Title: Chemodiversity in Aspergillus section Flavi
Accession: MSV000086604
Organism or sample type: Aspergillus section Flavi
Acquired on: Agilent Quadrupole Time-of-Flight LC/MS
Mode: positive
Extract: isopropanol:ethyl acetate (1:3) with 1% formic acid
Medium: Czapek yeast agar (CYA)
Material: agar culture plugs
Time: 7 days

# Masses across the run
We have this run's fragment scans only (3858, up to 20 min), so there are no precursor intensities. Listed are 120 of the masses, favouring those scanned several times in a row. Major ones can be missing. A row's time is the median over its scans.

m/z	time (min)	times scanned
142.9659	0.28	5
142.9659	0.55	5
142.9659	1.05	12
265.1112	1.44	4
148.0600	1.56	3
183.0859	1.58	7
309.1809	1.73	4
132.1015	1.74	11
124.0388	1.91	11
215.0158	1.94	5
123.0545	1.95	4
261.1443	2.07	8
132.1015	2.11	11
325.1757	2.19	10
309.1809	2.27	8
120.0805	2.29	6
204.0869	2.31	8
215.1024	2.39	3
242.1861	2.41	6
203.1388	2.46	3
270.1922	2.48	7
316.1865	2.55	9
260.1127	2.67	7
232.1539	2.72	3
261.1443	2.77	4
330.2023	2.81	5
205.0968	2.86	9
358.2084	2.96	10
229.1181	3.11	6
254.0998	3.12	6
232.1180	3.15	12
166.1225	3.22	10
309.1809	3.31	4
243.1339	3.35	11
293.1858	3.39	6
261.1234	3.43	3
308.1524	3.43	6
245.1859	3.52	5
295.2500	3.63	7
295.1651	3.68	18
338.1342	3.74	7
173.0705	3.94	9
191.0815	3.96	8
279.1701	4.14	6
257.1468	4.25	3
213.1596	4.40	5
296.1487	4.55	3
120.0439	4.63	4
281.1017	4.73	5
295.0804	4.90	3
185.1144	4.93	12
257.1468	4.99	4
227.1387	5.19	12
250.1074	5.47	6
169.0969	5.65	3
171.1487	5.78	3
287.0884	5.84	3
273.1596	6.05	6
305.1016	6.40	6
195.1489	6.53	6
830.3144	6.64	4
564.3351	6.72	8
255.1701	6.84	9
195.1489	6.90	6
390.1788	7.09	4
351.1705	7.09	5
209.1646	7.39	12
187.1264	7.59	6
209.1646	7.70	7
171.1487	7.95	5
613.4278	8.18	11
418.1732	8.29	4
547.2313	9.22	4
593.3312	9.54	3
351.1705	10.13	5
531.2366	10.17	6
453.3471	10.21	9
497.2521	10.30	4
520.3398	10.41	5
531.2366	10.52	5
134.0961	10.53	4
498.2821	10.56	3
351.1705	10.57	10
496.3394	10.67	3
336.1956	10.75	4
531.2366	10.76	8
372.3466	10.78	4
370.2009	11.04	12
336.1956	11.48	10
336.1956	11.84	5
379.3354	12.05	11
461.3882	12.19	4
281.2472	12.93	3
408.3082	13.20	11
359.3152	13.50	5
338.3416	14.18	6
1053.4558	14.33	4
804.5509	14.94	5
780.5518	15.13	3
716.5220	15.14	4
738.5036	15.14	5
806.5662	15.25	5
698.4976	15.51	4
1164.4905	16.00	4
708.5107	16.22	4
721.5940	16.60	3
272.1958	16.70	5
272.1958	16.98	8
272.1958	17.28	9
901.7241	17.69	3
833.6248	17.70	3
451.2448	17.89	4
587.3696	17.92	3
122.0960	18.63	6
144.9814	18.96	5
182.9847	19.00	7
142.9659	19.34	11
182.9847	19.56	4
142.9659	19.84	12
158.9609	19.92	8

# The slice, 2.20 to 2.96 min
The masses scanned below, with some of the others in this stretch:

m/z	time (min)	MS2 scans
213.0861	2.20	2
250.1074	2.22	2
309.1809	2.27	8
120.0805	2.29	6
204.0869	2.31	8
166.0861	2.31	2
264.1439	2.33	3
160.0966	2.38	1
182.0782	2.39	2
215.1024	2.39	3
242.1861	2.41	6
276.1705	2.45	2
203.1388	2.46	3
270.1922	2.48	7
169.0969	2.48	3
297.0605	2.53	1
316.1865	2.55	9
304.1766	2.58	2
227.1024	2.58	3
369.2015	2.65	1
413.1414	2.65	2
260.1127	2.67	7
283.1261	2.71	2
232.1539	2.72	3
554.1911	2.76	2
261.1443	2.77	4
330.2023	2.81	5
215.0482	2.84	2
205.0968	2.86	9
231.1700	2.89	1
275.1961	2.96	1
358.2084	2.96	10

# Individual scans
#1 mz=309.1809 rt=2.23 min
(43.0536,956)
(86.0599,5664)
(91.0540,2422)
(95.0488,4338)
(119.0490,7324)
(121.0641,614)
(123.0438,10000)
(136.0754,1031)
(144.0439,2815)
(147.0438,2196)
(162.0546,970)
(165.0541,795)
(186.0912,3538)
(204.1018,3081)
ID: C16H25N2O4+; most likely C16H25N2O4 as [M]+. No structure assigned. This scan alone may not settle the call.
Candidates for C16H25N2O4 [M]+, with the chance of each:
  C[N+](C)(C)CCCC(=O)NC(Cc1ccc(O)cc1)C(=O)O (in silico): 0.21
  not listed: 0.79
Peaks:
  43.0536: C3H7+
  86.0599: C4H8NO+
  91.0540: C7H7+
  95.0488: C6H7O+
  119.0490: C8H7O+
  121.0641: C8H9O+
  123.0438: C7H7O2+
  136.0754: C8H10NO+
  144.0439: C9H6NO+
  147.0438: C9H7O2+
  162.0546: C9H8NO2+
  165.0541: C9H9O3+
  204.1018: C12H14NO2+

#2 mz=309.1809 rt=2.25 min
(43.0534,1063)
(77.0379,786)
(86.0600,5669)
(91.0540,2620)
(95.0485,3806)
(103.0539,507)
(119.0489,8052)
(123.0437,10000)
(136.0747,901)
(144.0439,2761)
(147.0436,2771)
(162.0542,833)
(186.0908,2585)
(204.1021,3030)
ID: C16H25N2O4+; most likely C16H25N2O4 as [M]+. No structure assigned. Class: Carboxylic acids and derivatives. This scan alone may not settle the call.
Candidates for C16H25N2O4 [M]+, with the chance of each:
  C[N+](C)(C)CCCC(=O)NC(Cc1ccc(O)cc1)C(=O)O (in silico): 0.21
  not listed: 0.79
Peaks:
  43.0534: C3H7+
  77.0379: C6H5+
  86.0600: C4H8NO+
  91.0540: C7H7+
  95.0485: C6H7O+
  103.0539: C8H7+
  119.0489: C8H7O+
  123.0437: C7H7O2+
  136.0747: C8H10NO+
  144.0439: C9H6NO+
  147.0436: C9H7O2+
  162.0542: C9H8NO2+
  204.1021: C12H14NO2+

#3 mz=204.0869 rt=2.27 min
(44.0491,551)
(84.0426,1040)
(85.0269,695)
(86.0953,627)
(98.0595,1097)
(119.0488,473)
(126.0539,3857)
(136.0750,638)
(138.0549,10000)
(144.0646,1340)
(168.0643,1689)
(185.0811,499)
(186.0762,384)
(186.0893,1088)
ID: The ion is C8H14NO5+. May be an in-source fragment.
Peaks:
  44.0491: C2H6N+
  86.0953: C5H12N+
  98.0595: C5H8NO+
  126.0539: C6H8NO2+ (C2H6O3 lost)
  138.0549: C7H8NO2+
  144.0646: C6H10NO3+ (C2H4O2 lost)
  168.0643: C8H10NO3+ (2 H2O lost)

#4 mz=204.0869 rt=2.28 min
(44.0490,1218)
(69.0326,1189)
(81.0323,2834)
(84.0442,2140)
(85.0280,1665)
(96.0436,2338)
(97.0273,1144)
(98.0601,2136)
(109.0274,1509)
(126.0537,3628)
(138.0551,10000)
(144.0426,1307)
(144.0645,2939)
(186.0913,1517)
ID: The ion is C8H14NO5+. This scan alone may not settle the call.
Peaks:
  44.0490: C2H6N+
  69.0326: C4H5O+
  81.0323: C5H5O+
  84.0442: C4H6NO+
  85.0280: C4H5O2+
  96.0436: C5H6NO+
  97.0273: C5H5O2+
  98.0601: C5H8NO+
  109.0274: C6H5O2+
  126.0537: C6H8NO2+ (C2H6O3 lost)
  138.0551: C7H8NO2+
  144.0645: C6H10NO3+ (C2H4O2 lost)

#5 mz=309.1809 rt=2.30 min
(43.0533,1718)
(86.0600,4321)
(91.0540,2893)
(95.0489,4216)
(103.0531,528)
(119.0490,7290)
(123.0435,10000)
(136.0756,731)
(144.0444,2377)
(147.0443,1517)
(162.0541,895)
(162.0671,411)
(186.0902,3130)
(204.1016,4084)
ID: C16H25N2O4+; most likely C16H25N2O4 as [M]+. No structure assigned. This scan alone may not settle the call.
Candidates for C16H25N2O4 [M]+, with the chance of each:
  C[N+](C)(C)CCCC(=O)NC(Cc1ccc(O)cc1)C(=O)O (in silico): 0.21
  not listed: 0.79
Peaks:
  43.0533: C3H7+
  86.0600: C4H8NO+
  91.0540: C7H7+
  95.0489: C6H7O+
  103.0531: C8H7+
  119.0490: C8H7O+
  123.0435: C7H7O2+
  136.0756: C8H10NO+
  144.0444: C9H6NO+
  147.0443: C9H7O2+
  162.0541: C9H8NO2+
  204.1016: C12H14NO2+

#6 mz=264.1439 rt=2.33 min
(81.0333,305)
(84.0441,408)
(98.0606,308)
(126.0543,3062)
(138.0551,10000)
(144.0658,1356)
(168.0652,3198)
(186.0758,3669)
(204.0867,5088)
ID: C11H22NO6+; most likely C11H21NO6 as [M+H]+. No structure assigned. Class: Organooxygen compounds.
Candidates for C11H21NO6 [M+H]+, with the chance of each:
  CC(=O)NC1C(OC(C)C)OC(CO)C(O)C1O: 0.25
  CCCOC1OC(CO)C(O)C(O)C1NC(C)=O: 0.09
  not listed: 0.66
Peaks:
  84.0441: C4H6NO+
  126.0543: C6H8NO2+
  138.0551: C7H8NO2+
  144.0658: C6H10NO3+
  168.0652: C8H10NO3+
  186.0758: C8H12NO4+
  204.0867: C8H14NO5+ (C3H8O lost)

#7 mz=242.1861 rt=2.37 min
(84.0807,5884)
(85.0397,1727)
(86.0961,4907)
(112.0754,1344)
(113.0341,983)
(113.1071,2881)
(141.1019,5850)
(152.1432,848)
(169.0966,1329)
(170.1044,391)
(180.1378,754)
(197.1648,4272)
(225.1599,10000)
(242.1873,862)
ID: C12H24N3O2+; most likely C12H23N3O2 as [M+H]+. No structure assigned.
Candidates for C12H23N3O2 [M+H]+, with the chance of each:
  3-(4-aminobutyl)-6-(2-methylpropyl)piperazine-2,5-dione, CC(C)CC1NC(=O)C(CCCCN)NC1=O: 0.40
  3-(4-aminobutyl)-6-[(2S)-butan-2-yl]piperazine-2,5-dione, CCC(C)C1NC(=O)C(CCCCN)NC1=O (in silico): 0.10
  not listed: 0.50
Peaks:
  84.0807: C5H10N+
  85.0397: C3H5N2O+
  86.0961: C5H12N+
  112.0754: C6H10NO+
  113.0341: C4H5N2O2+
  113.1071: C6H13N2+
  141.1019: C7H13N2O+
  152.1432: C10H18N+ (C2H6N2O2 lost)
  169.0966: C8H13N2O2+ (C4H11N lost)
  180.1378: C11H18NO+ (CH6N2O lost)
  197.1648: C11H21N2O+ (CH3NO lost)
  225.1599: C12H21N2O2+ (NH3 lost)
  242.1873: C12H24N3O2+ precursor

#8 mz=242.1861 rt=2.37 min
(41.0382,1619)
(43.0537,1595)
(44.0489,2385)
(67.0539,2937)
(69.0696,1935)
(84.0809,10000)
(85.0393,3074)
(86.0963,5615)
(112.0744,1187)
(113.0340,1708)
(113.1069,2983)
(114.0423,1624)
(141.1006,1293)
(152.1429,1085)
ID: C12H24N3O2+; most likely C12H23N3O2 as [M+H]+. No structure assigned. This scan alone may not settle the call.
Peaks:
  41.0382: C3H5+
  43.0537: C3H7+
  44.0489: C2H6N+
  67.0539: C5H7+
  69.0696: C5H9+
  84.0809: C5H10N+
  85.0393: C3H5N2O+
  86.0963: C5H12N+
  112.0744: C6H10NO+
  113.0340: C4H5N2O2+
  113.1069: C6H13N2+
  152.1429: C10H18N+ (C2H6N2O2 lost)

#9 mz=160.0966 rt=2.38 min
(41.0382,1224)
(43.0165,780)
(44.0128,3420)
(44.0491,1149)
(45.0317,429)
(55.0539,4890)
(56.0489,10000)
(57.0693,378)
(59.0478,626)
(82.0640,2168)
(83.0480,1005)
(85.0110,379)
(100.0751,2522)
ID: [M+H]+ of C7H13NO3, probably C2:0 N-Acyl 5-aminovaleric acid, CC(=O)NCCCCC(=O)O.
Candidates for C7H13NO3 [M+H]+, with the chance of each:
  C2:0 N-Acyl 5-aminovaleric acid, CC(=O)NCCCCC(=O)O: 0.76
  not listed: 0.24
Peaks:
  41.0382: C3H5+
  44.0128: CH2NO+
  44.0491: C2H6N+
  55.0539: C4H7+
  56.0489: C3H6N+
  82.0640: C5H8N+ (C2H6O3 lost)
  83.0480: C5H7O+ (C2H7NO2 lost)
  100.0751: C5H10NO+ (piece *CCCNC(C)=O)

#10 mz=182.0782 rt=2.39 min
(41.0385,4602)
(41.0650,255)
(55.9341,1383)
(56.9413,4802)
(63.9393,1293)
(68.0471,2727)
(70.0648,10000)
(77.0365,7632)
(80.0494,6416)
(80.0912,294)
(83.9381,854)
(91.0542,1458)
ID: Comes out with scan 9, and the two masses fit one molecule, C7H13NO3, as [M+H]+ there and [M+Na]+ here. The ion is then C7H13NNaO3+.
Peaks:
  41.0385: C3H5+
  68.0471: C2H7NNa+
  70.0648: C4H8N+
  80.0494: C5H6N+
  91.0542: C7H7+

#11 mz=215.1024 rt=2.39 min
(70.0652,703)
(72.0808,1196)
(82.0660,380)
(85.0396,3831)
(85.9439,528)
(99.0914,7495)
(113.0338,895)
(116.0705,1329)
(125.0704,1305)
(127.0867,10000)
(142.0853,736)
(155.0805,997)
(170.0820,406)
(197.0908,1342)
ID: C9H15N2O4+; most likely C9H14N2O4 as [M+H]+. No structure assigned. Class: Carboxylic acids and derivatives.
Peaks:
  70.0652: C4H8N+
  72.0808: C4H10N+
  85.0396: C3H5N2O+
  99.0914: C5H11N2+
  113.0338: C4H5N2O2+
  116.0705: C5H10NO2+ (C4H5NO2 lost)
  125.0704: C6H9N2O+ (C3H6O3 lost)
  127.0867: C6H11N2O+ (C3H4O3 lost)
  142.0853: C7H12NO2+ (C2H3NO2 lost)
  155.0805: C7H11N2O2+ (C2H4O2 lost)
  197.0908: C9H13N2O3+ (H2O lost)

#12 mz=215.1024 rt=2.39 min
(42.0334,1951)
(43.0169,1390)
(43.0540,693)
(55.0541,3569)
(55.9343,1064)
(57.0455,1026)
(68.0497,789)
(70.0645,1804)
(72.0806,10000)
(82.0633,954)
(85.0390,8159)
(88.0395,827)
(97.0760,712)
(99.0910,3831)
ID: C9H15N2O4+; most likely C9H14N2O4 as [M+H]+. No structure assigned.
Candidates for C9H14N2O4 [M+H]+, with the chance of each:
  Cairomycin A, CC(C)C1NC(=O)C(CC(=O)O)NC1=O: 0.19
  not listed: 0.81
Peaks:
  42.0334: C2H4N+
  43.0169: C2H3O+
  43.0540: C3H7+
  55.0541: C4H7+
  57.0455: C2H5N2+
  68.0497: C4H6N+
  70.0645: C4H8N+
  72.0806: C4H10N+
  85.0390: C3H5N2O+
  88.0395: C3H6NO2+
  97.0760: C5H9N2+
  99.0910: C5H11N2+

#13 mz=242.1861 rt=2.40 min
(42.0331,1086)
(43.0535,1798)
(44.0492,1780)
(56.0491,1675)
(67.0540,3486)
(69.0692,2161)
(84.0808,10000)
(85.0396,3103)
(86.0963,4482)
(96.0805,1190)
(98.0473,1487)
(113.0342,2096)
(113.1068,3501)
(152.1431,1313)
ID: C12H24N3O2+; most likely C12H23N3O2 as [M+H]+. No structure assigned. Class: Carboxylic acids and derivatives.
Peaks:
  42.0331: C2H4N+
  43.0535: C3H7+
  44.0492: C2H6N+
  56.0491: C3H6N+
  67.0540: C5H7+
  69.0692: C5H9+
  84.0808: C5H10N+
  85.0396: C3H5N2O+
  86.0963: C5H12N+
  96.0805: C6H10N+
  113.0342: C4H5N2O2+
  113.1068: C6H13N2+
  152.1431: C10H18N+ (C2H6N2O2 lost)

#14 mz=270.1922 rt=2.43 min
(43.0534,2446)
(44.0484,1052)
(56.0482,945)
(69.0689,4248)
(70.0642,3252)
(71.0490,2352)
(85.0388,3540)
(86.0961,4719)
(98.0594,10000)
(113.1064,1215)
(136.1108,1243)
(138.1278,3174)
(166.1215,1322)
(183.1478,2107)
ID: [M+H]+ of C12H23N5O2; a weak lead is cyclo(L-Leu-Arg), CC(C)CC1NC(=O)C(CCCNC(=N)N)NC1=O or something close to it. This scan alone may not settle the call.
Candidates for C12H23N5O2 [M+H]+, with the chance of each:
  cyclo(L-Leu-Arg), CC(C)CC1NC(=O)C(CCCNC(=N)N)NC1=O: 0.39
  CCC(C)C1NC(=O)C(CCCNC(=N)N)NC1=O (in silico): 0.06
  not listed: 0.55
Peaks:
  43.0534: C3H7+
  44.0484: C2H6N+
  69.0689: C5H9+
  70.0642: C4H8N+
  71.0490: C4H7O+
  85.0388: C3H5N2O+
  86.0961: C5H12N+
  98.0594: C5H8NO+
  113.1064: C6H13N2+
  136.1108: C9H14N+
  138.1278: C9H16N+
  166.1215: C10H16NO+
  183.1478: C10H19N2O+ (C2H5N3O lost)

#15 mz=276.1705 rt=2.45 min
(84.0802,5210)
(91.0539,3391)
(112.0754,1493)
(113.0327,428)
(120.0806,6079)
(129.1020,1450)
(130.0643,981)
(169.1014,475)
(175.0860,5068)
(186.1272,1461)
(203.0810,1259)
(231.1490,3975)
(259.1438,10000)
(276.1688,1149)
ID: C15H22N3O2+; most likely C15H21N3O2 as [M+H]+. No structure assigned. Class: Carboxylic acids and derivatives.
Candidates for C15H21N3O2 [M+H]+, with the chance of each:
  3-(4-aminobutyl)-6-benzylpiperazine-2,5-dione, NCCCCC1NC(=O)C(Cc2ccccc2)NC1=O: 0.17
  CC(C)(N)CC1NC(=O)C(Cc2ccccc2)NC1=O (in silico): 0.05
  not listed: 0.78
Peaks:
  84.0802: C5H10N+
  91.0539: C7H7+
  112.0754: C6H10NO+
  120.0806: C8H10N+
  129.1020: C6H13N2O+
  130.0643: C9H8N+
  169.1014: C13H13+
  175.0860: C10H11N2O+
  186.1272: C13H16N+ (C2H6N2O2 lost)
  203.0810: C11H11N2O2+ (C4H11N lost)
  231.1490: C14H19N2O+ (CH3NO lost)
  259.1438: C15H19N2O2+ (NH3 lost)
  276.1688: C15H22N3O2+ precursor

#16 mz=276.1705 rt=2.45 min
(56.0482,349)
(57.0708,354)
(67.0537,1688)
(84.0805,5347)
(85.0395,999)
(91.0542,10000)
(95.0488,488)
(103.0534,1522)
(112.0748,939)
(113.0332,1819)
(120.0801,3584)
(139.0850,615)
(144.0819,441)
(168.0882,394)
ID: Ion formula probably C15H22N3O2+.
Peaks:
  67.0537: C5H7+
  84.0805: C5H10N+
  85.0395: C3H5N2O+
  91.0542: C7H7+
  95.0488: C6H7O+
  103.0534: C8H7+
  112.0748: C6H10NO+
  120.0801: C8H10N+

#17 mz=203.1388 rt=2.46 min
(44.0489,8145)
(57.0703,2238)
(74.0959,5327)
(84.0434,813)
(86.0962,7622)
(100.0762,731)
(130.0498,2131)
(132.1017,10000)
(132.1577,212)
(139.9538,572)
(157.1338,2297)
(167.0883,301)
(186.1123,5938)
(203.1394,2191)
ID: C9H19N2O3+; most likely C9H18N2O3 as [M+H]+. No structure assigned.
Candidates for C9H18N2O3 [M+H]+, with the chance of each:
  Ala-Leu, CC(C)CC(NC(=O)C(C)N)C(=O)O: 0.26
  H-Beta-Ala-Leu-OH, CC(C)CC(NC(=O)CCN)C(=O)O: 0.10
  Ala-Ile, CCC(C)C(NC(=O)C(C)N)C(=O)O: 0.05
  2-(3-aminopropanoylamino)-3-methylpentanoic acid, CCC(C)C(NC(=O)CCN)C(=O)O: 0.03
  not listed: 0.56
Peaks:
  44.0489: C2H6N+
  57.0703: C4H9+
  74.0959: C4H12N+
  84.0434: C4H6NO+
  86.0962: C5H12N+
  100.0762: C5H10NO+
  130.0498: C5H8NO3+ (C4H11N lost)
  132.1017: C6H14NO2+ (C3H5NO lost)
  157.1338: C8H17N2O+ (CH2O2 lost)
  186.1123: C9H16NO3+ (NH3 lost)
  203.1394: C9H19N2O3+ precursor

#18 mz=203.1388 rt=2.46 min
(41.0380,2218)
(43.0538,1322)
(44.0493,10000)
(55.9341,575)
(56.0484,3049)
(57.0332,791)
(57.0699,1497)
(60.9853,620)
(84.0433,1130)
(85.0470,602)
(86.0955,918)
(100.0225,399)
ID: [M+H]+ of C9H18N2O3; a weak lead is Ala-Leu, CC(C)CC(NC(=O)C(C)N)C(=O)O or something close to it.
Candidates for C9H18N2O3 [M+H]+, with the chance of each:
  Ala-Leu, CC(C)CC(NC(=O)C(C)N)C(=O)O: 0.47
  not listed: 0.53
Peaks:
  41.0380: C3H5+
  43.0538: C3H7+
  44.0493: C2H6N+
  56.0484: C3H6N+
  57.0332: C3H5O+
  57.0699: C4H9+
  84.0433: C4H6NO+
  86.0955: C5H12N+

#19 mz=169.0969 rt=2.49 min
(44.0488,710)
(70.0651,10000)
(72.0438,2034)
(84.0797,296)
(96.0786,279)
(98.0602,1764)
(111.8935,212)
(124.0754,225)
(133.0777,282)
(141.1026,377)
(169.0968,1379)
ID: The ion is C8H13N2O2+.
Peaks:
  44.0488: C2H6N+
  70.0651: C4H8N+ (C4H5NO2 lost)
  72.0438: C3H6NO+ (C5H7NO lost)
  98.0602: C5H8NO+ (C3H5NO lost)
  169.0968: C8H13N2O2+ precursor

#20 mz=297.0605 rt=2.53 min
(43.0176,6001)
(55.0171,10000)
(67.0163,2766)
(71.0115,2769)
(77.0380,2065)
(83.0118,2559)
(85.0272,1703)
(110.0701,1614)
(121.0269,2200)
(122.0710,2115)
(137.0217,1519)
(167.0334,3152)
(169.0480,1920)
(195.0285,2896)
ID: Ion formula probably C13H13O8+.
Candidates for C13H12O8 [M+H]+, with the chance of each:
  CC(=O)Oc1cc(C(=O)O)cc(OC(C)=O)c1OC(C)=O: 0.14
  not listed: 0.86
Peaks:
  43.0176: C2H3O+
  55.0171: C3H3O+
  71.0115: C3H3O2+
  77.0380: C6H5+
  83.0118: C4H3O2+
  85.0272: C4H5O2+
  167.0334: C8H7O4+
  169.0480: C8H9O4+
  195.0285: C9H7O5+

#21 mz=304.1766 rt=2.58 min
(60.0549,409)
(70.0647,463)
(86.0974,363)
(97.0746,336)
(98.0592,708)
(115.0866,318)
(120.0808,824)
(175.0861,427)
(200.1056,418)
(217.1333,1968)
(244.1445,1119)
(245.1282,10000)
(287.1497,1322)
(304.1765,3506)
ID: [M+H]+ of C15H21N5O2; probably N=C(N)NCCCC1NC(=O)C(Cc2ccccc2)NC1=O or a near isomer.
Peaks:
  70.0647: C4H8N+
  98.0592: C5H8NO+
  120.0808: C8H10N+
  175.0861: C10H11N2O+
  200.1056: C13H14NO+
  217.1333: C13H17N2O+ (C2H5N3O lost)
  244.1445: C14H18N3O+ (CH4N2O lost)
  245.1282: C14H17N2O2+ (CH5N3 lost)
  287.1497: C15H19N4O2+ (NH3 lost)
  304.1765: C15H22N5O2+ precursor

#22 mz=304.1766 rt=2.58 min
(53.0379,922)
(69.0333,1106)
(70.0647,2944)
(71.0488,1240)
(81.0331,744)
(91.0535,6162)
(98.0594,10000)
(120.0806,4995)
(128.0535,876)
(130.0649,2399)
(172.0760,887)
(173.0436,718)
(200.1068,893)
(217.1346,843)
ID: [M+H]+ of C15H21N5O2; probably N=C(N)NCCCC1NC(=O)C(Cc2ccccc2)NC1=O or a near isomer. This scan alone may not settle the call.
Peaks:
  53.0379: C4H5+
  69.0333: C4H5O+
  70.0647: C4H8N+
  71.0488: C4H7O+
  81.0331: C5H5O+
  91.0535: C7H7+
  98.0594: C5H8NO+
  120.0806: C8H10N+
  130.0649: C9H8N+
  172.0760: C11H10NO+
  200.1068: C13H14NO+

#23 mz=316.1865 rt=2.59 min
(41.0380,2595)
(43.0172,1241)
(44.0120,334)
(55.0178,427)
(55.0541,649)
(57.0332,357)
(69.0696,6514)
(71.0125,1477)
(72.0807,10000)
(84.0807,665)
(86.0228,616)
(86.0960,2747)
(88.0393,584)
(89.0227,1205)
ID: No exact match. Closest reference: a known compound, CC(C)CCNC(=O)C(CC(C)C)NC(=O)C1OC1C(=O)O ([M+H]+ 315.1914), shifted by +0.9952 (+N -CH). So [M+H]+ of C14H25N3O5. The scaffold is a hypothesis.
Peaks:
  41.0380: C3H5+
  43.0172: C2H3O+
  44.0120: CH2NO+
  55.0178: C3H3O+
  57.0332: C3H5O+
  69.0696: C5H9+
  71.0125: C3H3O2+
  72.0807: C4H10N+
  84.0807: C5H10N+
  86.0228: C3H4NO2+
  86.0960: C5H12N+
  88.0393: C3H6NO2+
  89.0227: C3H5O3+

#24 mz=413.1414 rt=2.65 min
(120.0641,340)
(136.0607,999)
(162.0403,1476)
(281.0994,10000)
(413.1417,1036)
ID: [M+H]+, C15H20N6O8, CC(O)C(NC(=O)Nc1ncnc2c1ncn2C1OC(CO)C(O)C1O)C(=O)O, N6-Threonylcarbamoyladenosine [level 2].
Peaks:
  281.0994: C10H13N6O4+ (piece *n1cnc2c(NC(=O)NC(C(=O)O)C(C)O)ncnc21)
  413.1417: C15H21N6O8+ precursor

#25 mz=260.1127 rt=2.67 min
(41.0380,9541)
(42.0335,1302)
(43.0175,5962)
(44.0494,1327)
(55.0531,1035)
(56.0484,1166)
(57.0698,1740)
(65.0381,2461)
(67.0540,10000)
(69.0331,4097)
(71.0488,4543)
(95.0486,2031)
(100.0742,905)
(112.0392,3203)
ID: Ion formula probably C11H18NO6+.
Peaks:
  41.0380: C3H5+
  42.0335: C2H4N+
  43.0175: C2H3O+
  44.0494: C2H6N+
  55.0531: C4H7+
  56.0484: C3H6N+
  57.0698: C4H9+
  65.0381: C5H5+
  67.0540: C5H7+
  69.0331: C4H5O+
  71.0488: C4H7O+
  95.0486: C6H7O+
  112.0392: C5H6NO2+

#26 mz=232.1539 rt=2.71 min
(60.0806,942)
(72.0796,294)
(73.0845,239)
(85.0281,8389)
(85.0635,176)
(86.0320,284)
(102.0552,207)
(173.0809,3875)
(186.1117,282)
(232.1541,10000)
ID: C11H21NO4, seen as [M+H]+: CAR 4:0.
Peaks:
  60.0806: C3H10N+
  85.0281: C4H5O2+
  173.0809: C8H13O4+ (C3H9N lost)
  232.1541: C11H22NO4+ precursor

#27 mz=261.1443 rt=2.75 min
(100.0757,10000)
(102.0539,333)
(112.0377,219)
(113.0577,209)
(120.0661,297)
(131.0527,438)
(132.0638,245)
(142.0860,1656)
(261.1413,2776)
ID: C11H21N2O5+; most likely C11H20N2O5 as [M+H]+. No structure assigned.
Candidates for C11H20N2O5 [M+H]+, with the chance of each:
  CC(=O)NCCCCC(=O)NC(C(=O)O)C(C)O (in silico): 0.21
  not listed: 0.79
Peaks:
  100.0757: C5H10NO+
  142.0860: C7H12NO2+
  261.1413: C11H21N2O5+ precursor

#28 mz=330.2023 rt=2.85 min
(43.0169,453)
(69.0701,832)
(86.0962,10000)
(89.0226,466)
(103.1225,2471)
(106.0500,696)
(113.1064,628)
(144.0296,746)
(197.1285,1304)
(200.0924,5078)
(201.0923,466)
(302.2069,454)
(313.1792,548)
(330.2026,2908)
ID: C15H28N3O5+; most likely C15H27N3O5 as [M+H]+. No structure assigned.
Candidates for C15H27N3O5 [M+H]+, with the chance of each:
  CCC(C)C(NC(=O)C1OC1C(=O)O)C(=O)NCCCCCN: 0.20
  CC(C)CC(NC(=O)C1OC1C(=O)O)C(=O)NCCCCCN (in silico): 0.12
  not listed: 0.68
Peaks:
  43.0169: C2H3O+
  69.0701: C5H9+
  86.0962: C5H12N+
  89.0226: C3H5O3+
  103.1225: C5H15N2+
  106.0500: C3H8NO3+
  113.1064: C6H13N2+
  144.0296: C5H6NO4+
  197.1285: C10H17N2O2+
  200.0924: C9H14NO4+
  302.2069: C14H28N3O4+ (CO lost)
  330.2026: C15H28N3O5+ precursor

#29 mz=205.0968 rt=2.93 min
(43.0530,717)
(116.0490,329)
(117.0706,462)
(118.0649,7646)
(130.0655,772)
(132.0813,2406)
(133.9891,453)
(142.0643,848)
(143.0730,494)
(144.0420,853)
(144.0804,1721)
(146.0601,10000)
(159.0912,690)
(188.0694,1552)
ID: Tryptophan, C11H12N2O2, [M+H]+, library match (level 2). SMILES NC(Cc1c[nH]c2ccccc12)C(=O)O.
Peaks:
  117.0706: C9H9+ (C2H4N2O2 lost)
  118.0649: C8H8N+ (piece *c1c[nH]c2ccccc12)
  130.0655: C9H8N+ indolylmethyl (quinolinium)
  132.0813: C9H10N+ (piece *Cc1c[nH]c2ccccc12)
  142.0643: C10H8N+ (CH5NO2 lost)
  144.0804: C10H10N+ (CH3NO2 lost)
  146.0601: C9H8NO+ (C2H5NO lost)
  159.0912: C10H11N2+ tryptophan immonium
  188.0694: C11H10NO2+ (NH3 lost)

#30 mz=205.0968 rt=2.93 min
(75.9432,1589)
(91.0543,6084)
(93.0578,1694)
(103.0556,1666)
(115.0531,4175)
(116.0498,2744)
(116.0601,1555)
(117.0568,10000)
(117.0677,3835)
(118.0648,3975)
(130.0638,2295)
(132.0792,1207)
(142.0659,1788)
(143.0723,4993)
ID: C11H13N2O2+; most likely C11H12N2O2 as [M+H]+. No structure assigned.
Peaks:
  91.0543: C7H7+
  115.0531: C9H7+ (C2H6N2O2 lost)
  116.0498: C8H6N+ (C3H7NO2 lost)
  117.0568: C8H7N+•
  118.0648: C8H8N+ (C3H5NO2 lost)
  130.0638: C9H8N+ (C2H5NO2 lost)
  143.0723: C10H9N+•

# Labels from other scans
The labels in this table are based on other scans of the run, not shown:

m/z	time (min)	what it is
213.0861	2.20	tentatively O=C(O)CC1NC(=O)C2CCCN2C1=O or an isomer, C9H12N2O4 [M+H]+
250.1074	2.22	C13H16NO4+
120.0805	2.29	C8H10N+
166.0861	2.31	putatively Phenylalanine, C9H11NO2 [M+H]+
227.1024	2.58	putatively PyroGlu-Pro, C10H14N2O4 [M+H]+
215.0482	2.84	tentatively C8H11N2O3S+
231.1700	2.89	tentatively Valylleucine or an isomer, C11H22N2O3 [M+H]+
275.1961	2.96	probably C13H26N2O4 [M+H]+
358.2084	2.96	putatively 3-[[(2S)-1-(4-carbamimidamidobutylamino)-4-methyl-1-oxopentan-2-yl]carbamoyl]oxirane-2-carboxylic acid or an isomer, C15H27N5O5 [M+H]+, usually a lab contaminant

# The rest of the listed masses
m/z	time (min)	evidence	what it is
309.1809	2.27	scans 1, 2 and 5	probably C16H25N2O4 [M]+
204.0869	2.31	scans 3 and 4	C8H14NO5+
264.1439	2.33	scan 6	probably C11H21NO6 [M+H]+
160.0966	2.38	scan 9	likely C2:0 N-Acyl 5-aminovaleric acid, C7H13NO3 [M+H]+
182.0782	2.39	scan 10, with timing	probably [M+Na]+ of the molecule that gives 160.0966 (likely C2:0 N-Acyl 5-aminovaleric acid)
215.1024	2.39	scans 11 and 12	probably C9H14N2O4 [M+H]+
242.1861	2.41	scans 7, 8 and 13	probably C12H23N3O2 [M+H]+
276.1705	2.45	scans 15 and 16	probably C15H21N3O2 [M+H]+
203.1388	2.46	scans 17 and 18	tentatively Ala-Leu or an isomer, C9H18N2O3 [M+H]+
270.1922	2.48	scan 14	tentatively cyclo(L-Leu-Arg) or an isomer, C12H23N5O2 [M+H]+
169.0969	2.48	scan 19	C8H13N2O2+
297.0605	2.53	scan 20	tentatively C13H13O8+
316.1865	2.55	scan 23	probably C14H25N3O5 [M+H]+
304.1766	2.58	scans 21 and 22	likely N=C(N)NCCCC1NC(=O)C(Cc2ccccc2)NC1=O or an isomer, C15H21N5O2 [M+H]+
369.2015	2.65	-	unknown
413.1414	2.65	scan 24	putatively N6-Threonylcarbamoyladenosine, C15H20N6O8 [M+H]+
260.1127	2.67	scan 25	tentatively C11H18NO6+
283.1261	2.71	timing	probably [M+Na]+ of the molecule that gives 261.1443 (C11H20N2O5)
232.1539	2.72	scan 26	putatively CAR 4:0, C11H21NO4 [M+H]+
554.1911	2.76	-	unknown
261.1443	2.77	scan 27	probably C11H20N2O5 [M+H]+
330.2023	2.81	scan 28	probably C15H27N3O5 [M+H]+
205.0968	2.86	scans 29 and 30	putatively Tryptophan, C11H12N2O2 [M+H]+

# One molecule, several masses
- At 2.38 min, 2 masses probably come from one molecule, likely C2:0 N-Acyl 5-aminovaleric acid (C7H13NO3): 160.0966 [M+H]+ and 182.0782 [M+Na]+.
- At 2.77 min, 2 masses probably come from one molecule, C11H20N2O5: 261.1443 [M+H]+ and 283.1261 [M+Na]+.